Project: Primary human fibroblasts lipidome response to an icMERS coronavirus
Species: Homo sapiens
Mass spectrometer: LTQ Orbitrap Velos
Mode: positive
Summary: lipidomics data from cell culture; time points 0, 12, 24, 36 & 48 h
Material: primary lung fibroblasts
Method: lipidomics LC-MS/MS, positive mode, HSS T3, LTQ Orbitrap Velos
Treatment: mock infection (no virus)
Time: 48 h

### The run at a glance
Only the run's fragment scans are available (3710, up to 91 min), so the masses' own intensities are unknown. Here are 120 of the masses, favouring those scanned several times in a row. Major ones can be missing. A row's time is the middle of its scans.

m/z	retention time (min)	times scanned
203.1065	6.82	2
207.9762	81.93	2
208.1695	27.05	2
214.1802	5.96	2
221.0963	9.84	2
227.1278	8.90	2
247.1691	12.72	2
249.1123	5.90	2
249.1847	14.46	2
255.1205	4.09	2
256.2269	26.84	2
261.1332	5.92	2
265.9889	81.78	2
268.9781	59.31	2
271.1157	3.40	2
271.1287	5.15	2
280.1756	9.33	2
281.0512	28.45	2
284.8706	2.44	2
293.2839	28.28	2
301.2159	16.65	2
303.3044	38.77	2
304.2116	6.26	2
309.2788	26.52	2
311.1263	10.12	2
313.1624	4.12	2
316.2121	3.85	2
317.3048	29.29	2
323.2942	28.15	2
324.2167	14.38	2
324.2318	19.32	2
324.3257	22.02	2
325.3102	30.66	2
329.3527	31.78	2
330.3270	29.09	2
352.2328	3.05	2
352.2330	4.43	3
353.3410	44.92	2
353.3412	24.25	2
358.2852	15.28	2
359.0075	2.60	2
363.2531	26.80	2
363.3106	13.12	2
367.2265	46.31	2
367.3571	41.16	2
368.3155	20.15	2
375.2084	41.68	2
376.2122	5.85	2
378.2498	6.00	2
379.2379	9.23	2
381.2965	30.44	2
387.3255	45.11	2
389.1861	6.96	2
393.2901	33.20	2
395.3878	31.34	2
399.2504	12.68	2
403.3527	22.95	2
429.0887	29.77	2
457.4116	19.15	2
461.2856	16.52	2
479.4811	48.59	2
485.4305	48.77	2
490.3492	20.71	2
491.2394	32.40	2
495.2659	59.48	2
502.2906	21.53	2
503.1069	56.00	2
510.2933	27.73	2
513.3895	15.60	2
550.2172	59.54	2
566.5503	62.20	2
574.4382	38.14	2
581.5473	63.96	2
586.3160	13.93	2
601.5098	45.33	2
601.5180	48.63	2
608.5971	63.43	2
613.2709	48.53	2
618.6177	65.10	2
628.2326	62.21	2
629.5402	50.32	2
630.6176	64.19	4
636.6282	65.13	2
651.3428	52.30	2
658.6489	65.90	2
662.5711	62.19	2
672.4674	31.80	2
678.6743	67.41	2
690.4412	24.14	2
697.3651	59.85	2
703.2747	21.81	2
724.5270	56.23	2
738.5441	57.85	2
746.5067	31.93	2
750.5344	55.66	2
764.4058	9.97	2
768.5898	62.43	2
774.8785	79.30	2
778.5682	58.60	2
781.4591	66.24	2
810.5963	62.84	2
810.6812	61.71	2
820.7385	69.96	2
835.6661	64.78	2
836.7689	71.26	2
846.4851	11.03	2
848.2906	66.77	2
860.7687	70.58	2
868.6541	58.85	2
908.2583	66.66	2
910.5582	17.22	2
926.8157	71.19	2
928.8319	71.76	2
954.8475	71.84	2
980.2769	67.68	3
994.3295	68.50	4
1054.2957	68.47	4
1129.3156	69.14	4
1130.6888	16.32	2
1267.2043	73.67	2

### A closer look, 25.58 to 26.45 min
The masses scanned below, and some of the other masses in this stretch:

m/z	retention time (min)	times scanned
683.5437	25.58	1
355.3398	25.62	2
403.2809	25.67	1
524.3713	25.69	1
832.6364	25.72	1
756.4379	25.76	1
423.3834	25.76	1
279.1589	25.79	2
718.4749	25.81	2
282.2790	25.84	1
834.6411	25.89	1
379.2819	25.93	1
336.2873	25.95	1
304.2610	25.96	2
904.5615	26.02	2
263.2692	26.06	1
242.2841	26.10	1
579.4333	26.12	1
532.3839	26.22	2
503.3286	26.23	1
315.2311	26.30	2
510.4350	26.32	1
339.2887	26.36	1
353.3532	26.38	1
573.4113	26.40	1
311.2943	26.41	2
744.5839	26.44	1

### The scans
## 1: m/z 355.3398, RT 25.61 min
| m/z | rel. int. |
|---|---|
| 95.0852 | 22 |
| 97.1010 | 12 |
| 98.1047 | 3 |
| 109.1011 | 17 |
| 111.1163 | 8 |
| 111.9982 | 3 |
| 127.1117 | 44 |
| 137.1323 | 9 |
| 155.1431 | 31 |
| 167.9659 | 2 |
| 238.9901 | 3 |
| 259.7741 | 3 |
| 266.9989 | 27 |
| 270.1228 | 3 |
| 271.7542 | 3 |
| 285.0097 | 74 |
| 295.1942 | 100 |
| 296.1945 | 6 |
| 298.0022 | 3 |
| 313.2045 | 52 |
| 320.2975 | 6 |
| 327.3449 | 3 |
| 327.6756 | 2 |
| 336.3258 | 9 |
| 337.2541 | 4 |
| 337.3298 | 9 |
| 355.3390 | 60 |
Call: Small ions: 155.1431 C10H19O+, 137.1323 C10H17+, 127.1117 C8H15O+, 111.1163 C8H15+, 109.1011 C8H13+, 97.1010 C7H13+, 95.0852 C7H11+.

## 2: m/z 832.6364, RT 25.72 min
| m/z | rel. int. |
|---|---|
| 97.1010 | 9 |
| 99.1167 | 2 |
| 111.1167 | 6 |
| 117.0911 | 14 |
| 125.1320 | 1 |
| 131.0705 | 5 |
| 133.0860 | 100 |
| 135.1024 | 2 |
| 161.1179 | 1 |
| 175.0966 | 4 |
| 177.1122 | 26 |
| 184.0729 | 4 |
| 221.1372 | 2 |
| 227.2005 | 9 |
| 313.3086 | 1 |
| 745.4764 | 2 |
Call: Tentatively CCCCCCCCCCCCCCCCOCCOCCOCCOCCOCCOCCOCCOCCOCCOCCOCCOCCOCCO or a related isomer (C42H86O14, [M+NH4]+). Likely class: Organooxygen compounds.
Candidates for C42H86O14 [M+NH4]+, with the chance of each:
CCCCCCCCCCCCCCCCOCCOCCOCCOCCOCCOCCOCCOCCOCCOCCOCCOCCOCCO 0.34
something else 0.66
Peak formulas, by exact mass:
97.1010 C7H13+
111.1167 C8H15+
117.0911 C6H13O2+
131.0705 C6H11O3+
133.0860 C6H13O3+
177.1122 C8H17O4+
227.2005 C14H27O2+

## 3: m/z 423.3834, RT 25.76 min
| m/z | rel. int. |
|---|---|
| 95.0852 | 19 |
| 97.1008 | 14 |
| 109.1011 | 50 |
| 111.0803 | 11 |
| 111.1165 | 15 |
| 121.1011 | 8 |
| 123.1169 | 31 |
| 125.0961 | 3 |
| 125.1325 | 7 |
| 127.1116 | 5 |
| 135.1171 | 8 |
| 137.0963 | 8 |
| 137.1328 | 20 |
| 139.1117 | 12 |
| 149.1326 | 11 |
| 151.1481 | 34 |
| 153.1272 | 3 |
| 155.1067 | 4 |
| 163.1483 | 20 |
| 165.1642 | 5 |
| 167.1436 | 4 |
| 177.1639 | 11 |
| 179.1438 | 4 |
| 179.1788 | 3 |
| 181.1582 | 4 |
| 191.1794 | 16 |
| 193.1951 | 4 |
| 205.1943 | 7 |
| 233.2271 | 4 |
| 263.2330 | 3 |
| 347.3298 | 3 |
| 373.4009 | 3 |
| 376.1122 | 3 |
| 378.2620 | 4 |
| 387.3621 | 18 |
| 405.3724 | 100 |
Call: Ion formula C27H51O3+; adduct and structure open.
Peak formulas, by exact mass:
95.0852 C7H11+
97.1008 C7H13+
109.1011 C8H13+
111.0803 C7H11O+
111.1165 C8H15+
121.1011 C9H13+
123.1169 C9H15+
125.1325 C9H17+
127.1116 C8H15O+
135.1171 C10H15+
137.0963 C9H13O+
137.1328 C10H17+
139.1117 C9H15O+
149.1326 C11H17+
151.1481 C11H19+
163.1483 C12H19+
165.1642 C12H21+
177.1639 C13H21+
181.1582 C12H21O+
191.1794 C14H23+
205.1943 C15H25+
233.2271 C17H29+ (C10H22O3 lost)
387.3621 C27H47O+ (2 H2O lost)
405.3724 C27H49O2+ (H2O lost)

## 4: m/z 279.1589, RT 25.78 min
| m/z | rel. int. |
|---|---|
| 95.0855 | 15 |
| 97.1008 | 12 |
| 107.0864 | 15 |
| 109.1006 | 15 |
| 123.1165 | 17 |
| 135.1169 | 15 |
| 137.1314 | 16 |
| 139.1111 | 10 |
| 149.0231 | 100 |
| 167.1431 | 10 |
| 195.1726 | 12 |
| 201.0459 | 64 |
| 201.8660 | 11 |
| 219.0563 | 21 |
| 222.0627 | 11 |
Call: Tentatively Dibutyl phthalate, CCCCOC(=O)c1ccccc1C(=O)OCCCC or a related isomer (C16H22O4, [M+H]+). Likely class: Benzene and substituted derivatives.
Candidates for C16H22O4 [M+H]+, with the chance of each:
Dibutyl phthalate, CCCCOC(=O)c1ccccc1C(=O)OCCCC 0.09
Diisobutyl phthalate, CC(C)COC(=O)c1ccccc1C(=O)OCC(C)C 0.03
something else 0.88
Peak formulas, by exact mass:
95.0855 C7H11+ (C9H12O4 lost)
97.1008 C7H13+ (C9H10O4 lost)
107.0864 C8H11+ (C8H12O4 lost)
109.1006 C8H13+ (C8H10O4 lost)
123.1165 C9H15+ (C7H8O4 lost)
135.1169 C10H15+ (C6H8O4 lost)
137.1314 C10H17+ (C6H6O4 lost)
139.1111 C9H15O+ (C7H8O3 lost)
149.0231 C8H5O3+ (C8H18O lost)
167.1431 C11H19O+ (C5H4O3 lost)

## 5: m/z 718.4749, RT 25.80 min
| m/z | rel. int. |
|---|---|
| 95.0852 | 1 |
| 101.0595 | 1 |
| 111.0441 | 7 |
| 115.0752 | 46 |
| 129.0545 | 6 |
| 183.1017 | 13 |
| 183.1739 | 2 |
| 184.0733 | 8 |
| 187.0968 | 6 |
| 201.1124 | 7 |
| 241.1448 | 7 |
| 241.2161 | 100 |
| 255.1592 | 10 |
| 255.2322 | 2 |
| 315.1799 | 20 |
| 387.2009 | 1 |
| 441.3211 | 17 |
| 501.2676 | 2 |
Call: Ion formula probably C37H68NO12+. A better scan would help confirm this.
Peak formulas, by exact mass:
111.0441 C6H7O2+
115.0752 C6H11O2+
129.0545 C6H9O3+
183.1017 C10H15O3+
187.0968 C9H15O4+
201.1124 C10H17O4+
241.2161 C15H29O2+
255.1592 C14H23O4+
315.1799 C16H27O6+
441.3211 C25H45O6+

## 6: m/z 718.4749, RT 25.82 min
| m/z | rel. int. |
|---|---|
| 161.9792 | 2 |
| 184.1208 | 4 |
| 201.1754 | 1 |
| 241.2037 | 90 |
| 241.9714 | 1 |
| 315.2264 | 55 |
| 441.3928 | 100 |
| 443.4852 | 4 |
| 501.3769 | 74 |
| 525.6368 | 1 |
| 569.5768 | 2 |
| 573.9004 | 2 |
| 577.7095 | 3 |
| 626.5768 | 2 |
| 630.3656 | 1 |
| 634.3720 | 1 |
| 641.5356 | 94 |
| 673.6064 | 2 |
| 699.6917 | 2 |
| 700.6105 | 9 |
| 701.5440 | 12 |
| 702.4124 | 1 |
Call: Ion formula probably C37H68NO12+. A better scan would help confirm this.
Peak formulas, by exact mass:
441.3928 C27H53O4+
501.3769 C28H53O7+

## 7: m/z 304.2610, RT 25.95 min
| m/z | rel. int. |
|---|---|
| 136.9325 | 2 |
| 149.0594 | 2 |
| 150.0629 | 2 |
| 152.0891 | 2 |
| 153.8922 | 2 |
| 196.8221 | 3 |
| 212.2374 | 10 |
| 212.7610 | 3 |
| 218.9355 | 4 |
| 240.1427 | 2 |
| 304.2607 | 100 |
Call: Ion formula probably C18H35NNaO+. This ion alone may not settle the call.

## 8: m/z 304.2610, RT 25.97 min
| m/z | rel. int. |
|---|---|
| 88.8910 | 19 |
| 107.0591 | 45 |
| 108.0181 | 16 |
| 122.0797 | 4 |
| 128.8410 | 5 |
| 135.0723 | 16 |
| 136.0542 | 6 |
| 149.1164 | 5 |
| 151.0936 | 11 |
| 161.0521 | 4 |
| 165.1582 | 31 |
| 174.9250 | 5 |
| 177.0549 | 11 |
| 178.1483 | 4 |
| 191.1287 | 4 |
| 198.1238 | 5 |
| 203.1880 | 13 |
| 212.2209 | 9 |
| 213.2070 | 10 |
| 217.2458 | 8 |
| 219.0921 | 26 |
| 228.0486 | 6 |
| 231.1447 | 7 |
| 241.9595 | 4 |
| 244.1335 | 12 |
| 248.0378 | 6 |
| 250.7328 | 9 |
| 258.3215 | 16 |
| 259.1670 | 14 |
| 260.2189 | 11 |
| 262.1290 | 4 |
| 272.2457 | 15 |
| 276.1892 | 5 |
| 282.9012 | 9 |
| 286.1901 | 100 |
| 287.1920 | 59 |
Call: Ion formula probably C18H35NNaO+. This ion alone may not settle the call. Much of the strong signal is not assigned to this ion.

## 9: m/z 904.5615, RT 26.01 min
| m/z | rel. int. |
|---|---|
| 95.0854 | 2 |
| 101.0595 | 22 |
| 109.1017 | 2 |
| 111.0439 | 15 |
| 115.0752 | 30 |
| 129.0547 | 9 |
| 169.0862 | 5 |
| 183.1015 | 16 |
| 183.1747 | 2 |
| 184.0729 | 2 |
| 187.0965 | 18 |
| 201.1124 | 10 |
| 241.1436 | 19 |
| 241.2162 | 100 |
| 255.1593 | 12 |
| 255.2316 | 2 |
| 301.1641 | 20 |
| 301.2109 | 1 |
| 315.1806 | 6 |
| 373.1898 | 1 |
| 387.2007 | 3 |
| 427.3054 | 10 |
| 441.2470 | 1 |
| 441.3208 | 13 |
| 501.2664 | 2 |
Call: Small ions: 169.0862 C9H13O3+, 129.0547 C6H9O3+, 115.0752 C6H11O2+, 111.0439 C6H7O2+, 101.0595 C5H9O2+.

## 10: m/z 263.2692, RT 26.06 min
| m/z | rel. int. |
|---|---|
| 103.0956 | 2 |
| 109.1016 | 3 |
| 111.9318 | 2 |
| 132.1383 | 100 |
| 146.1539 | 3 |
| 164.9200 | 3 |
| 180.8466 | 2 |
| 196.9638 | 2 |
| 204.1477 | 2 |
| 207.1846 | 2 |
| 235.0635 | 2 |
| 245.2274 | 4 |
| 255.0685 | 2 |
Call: Ion formula probably C14H35N2O2+.
Peak formulas, by exact mass:
132.1383 C7H18NO+ (C7H17NO lost)

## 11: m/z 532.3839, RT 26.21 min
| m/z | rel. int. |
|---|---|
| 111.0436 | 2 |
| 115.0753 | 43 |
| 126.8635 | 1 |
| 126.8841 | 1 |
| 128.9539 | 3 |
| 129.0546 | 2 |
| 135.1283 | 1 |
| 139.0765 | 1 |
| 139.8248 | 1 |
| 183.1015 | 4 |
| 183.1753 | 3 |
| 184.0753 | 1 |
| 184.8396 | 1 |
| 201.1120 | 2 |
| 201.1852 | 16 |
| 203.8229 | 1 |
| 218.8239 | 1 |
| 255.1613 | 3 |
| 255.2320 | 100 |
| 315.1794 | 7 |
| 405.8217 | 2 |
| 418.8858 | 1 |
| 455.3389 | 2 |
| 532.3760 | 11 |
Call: C28H54NO8+; most likely C28H50O8 as [M+NH4]+. No structure assigned.
Peak formulas, by exact mass:
115.0753 C6H11O2+
183.1015 C10H15O3+
201.1852 C12H25O2+
255.2320 C16H31O2+
315.1794 C16H27O6+

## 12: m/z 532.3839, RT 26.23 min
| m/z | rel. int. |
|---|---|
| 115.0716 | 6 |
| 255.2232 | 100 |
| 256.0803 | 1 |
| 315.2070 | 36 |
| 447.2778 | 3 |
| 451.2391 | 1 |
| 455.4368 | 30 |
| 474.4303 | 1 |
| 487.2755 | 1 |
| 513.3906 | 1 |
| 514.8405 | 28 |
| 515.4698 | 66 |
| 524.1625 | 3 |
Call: Ion formula C28H54NO8+; adduct and structure open. A better scan would help confirm this. Much of the strong signal is not assigned to this ion.

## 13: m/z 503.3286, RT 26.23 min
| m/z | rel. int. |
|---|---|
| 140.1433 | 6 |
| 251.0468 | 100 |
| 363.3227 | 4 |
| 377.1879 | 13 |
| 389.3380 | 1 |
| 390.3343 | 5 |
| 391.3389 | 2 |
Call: Ion formula probably C30H48O4P+.
Candidates for C30H47O4P [M+H]+, with the chance of each:
bis(4-nonylphenyl) hydrogen phosphate, CCCCCCCCCc1ccc(OP(=O)(O)Oc2ccc(CCCCCCCCC)cc2)cc1 0.43
bis[4-(6-methyloctan-3-yl)phenyl] hydrogen phosphate, CCC(C)CCC(CC)c1ccc(OP(=O)(O)Oc2ccc(C(CC)CCC(C)CC)cc2)cc1 0.09
dinonyl (2-phenylphenyl) phosphate, CCCCCCCCCOP(=O)(OCCCCCCCCC)Oc1ccccc1-c1ccccc1 0.06
2-heptylundecyl diphenyl phosphate, CCCCCCCCCC(CCCCCCC)COP(=O)(Oc1ccccc1)Oc1ccccc1 0.05
something else 0.37
Peak formulas, by exact mass:
251.0468 C12H12O4P+
377.1879 C21H30O4P+ (C9H18 lost)

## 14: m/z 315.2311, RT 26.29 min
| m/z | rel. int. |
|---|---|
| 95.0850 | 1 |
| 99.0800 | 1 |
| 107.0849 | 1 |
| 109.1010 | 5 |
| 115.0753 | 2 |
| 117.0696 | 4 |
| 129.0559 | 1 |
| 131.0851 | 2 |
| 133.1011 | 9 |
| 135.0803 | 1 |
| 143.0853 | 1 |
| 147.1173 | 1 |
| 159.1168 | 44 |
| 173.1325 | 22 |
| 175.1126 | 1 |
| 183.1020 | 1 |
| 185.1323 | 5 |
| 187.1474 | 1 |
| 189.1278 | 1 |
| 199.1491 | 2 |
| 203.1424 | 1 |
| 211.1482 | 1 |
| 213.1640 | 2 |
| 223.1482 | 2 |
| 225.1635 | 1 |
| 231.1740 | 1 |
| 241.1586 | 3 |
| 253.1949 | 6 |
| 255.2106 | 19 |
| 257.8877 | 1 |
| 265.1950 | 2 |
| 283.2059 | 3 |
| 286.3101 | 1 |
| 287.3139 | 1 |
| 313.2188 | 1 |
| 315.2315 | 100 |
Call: Tentatively Methyl dehydroabietate, COC(=O)C1(C)CCCC2(C)c3ccc(C(C)C)cc3CCC12 or a related isomer (C21H30O2, [M+H]+).
Candidates for C21H30O2 [M+H]+, with the chance of each:
Methyl dehydroabietate, COC(=O)C1(C)CCCC2(C)c3ccc(C(C)C)cc3CCC12 0.31
Cc1c(C(C)C)ccc2c1CCC1C(C)(C(=O)O)CCCC21C 0.06
something else 0.63
Peak formulas, by exact mass:
109.1010 C8H13+
117.0696 C9H9+ (C12H22O2 lost)
131.0851 C10H11+ (C11H20O2 lost)
133.1011 C10H13+ (C11H18O2 lost)
159.1168 C12H15+ (C9H16O2 lost)
173.1325 C13H17+ (C8H14O2 lost)
185.1323 C14H17+ (C7H14O2 lost)
213.1640 C16H21+ (C5H10O2 lost)
241.1586 C17H21O+ (C4H10O lost)
253.1949 C19H25+ (C2H6O2 lost)
255.2106 C19H27+ (C2H4O2 lost)
265.1950 C20H25+
283.2059 C20H27O+ (CH4O lost)
315.2315 precursor

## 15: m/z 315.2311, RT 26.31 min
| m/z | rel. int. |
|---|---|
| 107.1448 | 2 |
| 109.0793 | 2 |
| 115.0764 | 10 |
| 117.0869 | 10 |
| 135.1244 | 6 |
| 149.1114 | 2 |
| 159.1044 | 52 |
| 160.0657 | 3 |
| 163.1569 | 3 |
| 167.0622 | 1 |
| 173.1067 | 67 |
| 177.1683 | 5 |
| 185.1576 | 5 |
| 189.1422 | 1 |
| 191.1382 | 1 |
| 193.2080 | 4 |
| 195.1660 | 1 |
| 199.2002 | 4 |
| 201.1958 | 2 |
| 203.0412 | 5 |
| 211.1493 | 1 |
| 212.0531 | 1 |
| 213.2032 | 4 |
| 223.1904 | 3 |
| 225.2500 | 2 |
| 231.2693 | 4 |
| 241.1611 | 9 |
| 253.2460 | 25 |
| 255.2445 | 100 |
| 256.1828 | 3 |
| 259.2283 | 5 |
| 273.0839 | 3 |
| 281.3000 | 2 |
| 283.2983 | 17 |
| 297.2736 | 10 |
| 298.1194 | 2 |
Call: Ion formula C21H31O2+; adduct and structure open. A better scan would help confirm this. Much of the strong signal is not assigned to this ion.

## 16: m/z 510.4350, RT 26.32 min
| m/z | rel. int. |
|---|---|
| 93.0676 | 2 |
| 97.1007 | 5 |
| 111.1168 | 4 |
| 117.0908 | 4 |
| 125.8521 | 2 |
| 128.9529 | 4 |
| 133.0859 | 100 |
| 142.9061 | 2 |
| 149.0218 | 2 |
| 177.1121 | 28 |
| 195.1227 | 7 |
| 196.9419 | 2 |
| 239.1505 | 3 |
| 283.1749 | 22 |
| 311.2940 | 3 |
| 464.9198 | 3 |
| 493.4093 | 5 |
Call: Tentatively CCCCCCCCCCCCCCCOCCOCCOCCOCCOCCOCCO or a related isomer (C27H56O7, [M+NH4]+). Likely class: Organooxygen compounds.
Candidates for C27H56O7 [M+NH4]+, with the chance of each:
CCCCCCCCCCCCCCCOCCOCCOCCOCCOCCOCCO 0.26
something else 0.74
Peak formulas, by exact mass:
97.1007 C7H13+
195.1227 C8H19O5+
283.1749 C12H27O7+
493.4093 C27H57O7+ (NH3 lost)

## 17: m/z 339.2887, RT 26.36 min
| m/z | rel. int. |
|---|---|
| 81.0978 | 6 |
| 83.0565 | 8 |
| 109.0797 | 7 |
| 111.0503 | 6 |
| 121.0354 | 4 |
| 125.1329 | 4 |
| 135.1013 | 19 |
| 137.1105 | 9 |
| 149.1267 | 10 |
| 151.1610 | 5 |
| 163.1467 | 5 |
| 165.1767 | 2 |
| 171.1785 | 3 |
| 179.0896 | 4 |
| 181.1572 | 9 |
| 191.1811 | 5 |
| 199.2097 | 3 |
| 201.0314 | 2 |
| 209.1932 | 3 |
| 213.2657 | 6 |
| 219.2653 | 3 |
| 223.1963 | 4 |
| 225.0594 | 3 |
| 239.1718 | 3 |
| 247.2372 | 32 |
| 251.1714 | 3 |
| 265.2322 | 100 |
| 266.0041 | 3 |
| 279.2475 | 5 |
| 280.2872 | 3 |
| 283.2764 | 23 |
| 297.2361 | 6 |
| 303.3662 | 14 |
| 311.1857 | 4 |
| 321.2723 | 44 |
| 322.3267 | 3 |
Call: Ion formula C21H39O3+; adduct and structure open. A better scan would help confirm this. Much of the strong signal is not assigned to this ion.

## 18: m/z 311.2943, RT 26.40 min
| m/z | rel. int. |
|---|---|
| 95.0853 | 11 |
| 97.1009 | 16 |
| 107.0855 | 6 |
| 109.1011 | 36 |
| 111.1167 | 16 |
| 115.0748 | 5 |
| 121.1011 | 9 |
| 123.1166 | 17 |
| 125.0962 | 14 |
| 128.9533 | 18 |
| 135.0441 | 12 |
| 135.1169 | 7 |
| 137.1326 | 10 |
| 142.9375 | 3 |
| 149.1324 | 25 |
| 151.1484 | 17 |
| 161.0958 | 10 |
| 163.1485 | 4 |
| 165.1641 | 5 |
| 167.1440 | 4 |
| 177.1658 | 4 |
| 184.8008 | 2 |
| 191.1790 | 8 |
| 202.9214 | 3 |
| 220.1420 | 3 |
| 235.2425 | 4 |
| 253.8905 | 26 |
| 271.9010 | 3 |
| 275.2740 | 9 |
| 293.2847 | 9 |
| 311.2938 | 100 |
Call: C20H39O2+; most likely C20H38O2 as [M+H]+. No structure assigned.
Peak formulas, by exact mass:
95.0853 C7H11+
97.1009 C7H13+
107.0855 C8H11+
109.1011 C8H13+
111.1167 C8H15+
115.0748 C6H11O2+ (C14H28 lost)
121.1011 C9H13+
123.1166 C9H15+ (C11H24O2 lost)
125.0962 C8H13O+ (C12H26O lost)
135.1169 C10H15+
137.1326 C10H17+ (C10H22O2 lost)
149.1324 C11H17+
151.1484 C11H19+ (C9H20O2 lost)
163.1485 C12H19+
165.1641 C12H21+ (C8H18O2 lost)
235.2425 C17H31+ (C3H8O2 lost)
275.2740 C20H35+ (2 H2O lost)
293.2847 C20H37O+ (H2O lost)
311.2938 precursor

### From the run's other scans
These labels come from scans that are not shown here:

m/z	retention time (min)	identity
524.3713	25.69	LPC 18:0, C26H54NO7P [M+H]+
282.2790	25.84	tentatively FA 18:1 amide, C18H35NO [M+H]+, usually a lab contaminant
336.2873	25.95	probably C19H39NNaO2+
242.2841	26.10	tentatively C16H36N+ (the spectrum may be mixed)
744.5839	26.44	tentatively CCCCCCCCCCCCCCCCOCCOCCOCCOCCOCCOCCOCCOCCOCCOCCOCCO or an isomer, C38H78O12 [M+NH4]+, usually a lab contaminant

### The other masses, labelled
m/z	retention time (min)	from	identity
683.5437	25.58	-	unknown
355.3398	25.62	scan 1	unknown
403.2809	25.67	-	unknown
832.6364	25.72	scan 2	tentatively CCCCCCCCCCCCCCCCOCCOCCOCCOCCOCCOCCOCCOCCOCCOCCOCCOCCOCCO or an isomer, C42H86O14 [M+NH4]+, usually a lab contaminant
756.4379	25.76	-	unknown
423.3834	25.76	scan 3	C27H51O3+
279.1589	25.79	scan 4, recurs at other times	tentatively Dibutyl phthalate or an isomer, C16H22O4 [M+H]+, usually a lab contaminant (perhaps background, or a peak's tail)
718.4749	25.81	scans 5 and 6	tentatively C37H68NO12+
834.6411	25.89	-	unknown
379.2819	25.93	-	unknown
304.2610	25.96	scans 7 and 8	tentatively C18H35NNaO+
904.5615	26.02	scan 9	unknown
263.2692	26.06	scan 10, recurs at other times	tentatively C14H35N2O2+ (perhaps background, or a peak's tail)
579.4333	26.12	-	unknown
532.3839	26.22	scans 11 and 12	probably C28H50O8 [M+NH4]+
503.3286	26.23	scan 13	tentatively C30H48O4P+
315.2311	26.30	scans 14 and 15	tentatively Methyl dehydroabietate or an isomer, C21H30O2 [M+H]+
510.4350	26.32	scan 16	tentatively CCCCCCCCCCCCCCCOCCOCCOCCOCCOCCOCCO or an isomer, C27H56O7 [M+NH4]+, usually a lab contaminant
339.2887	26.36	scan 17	probably C21H39O3+ (the spectrum may be mixed)
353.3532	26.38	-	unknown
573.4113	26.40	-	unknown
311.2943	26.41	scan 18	probably C20H38O2 [M+H]+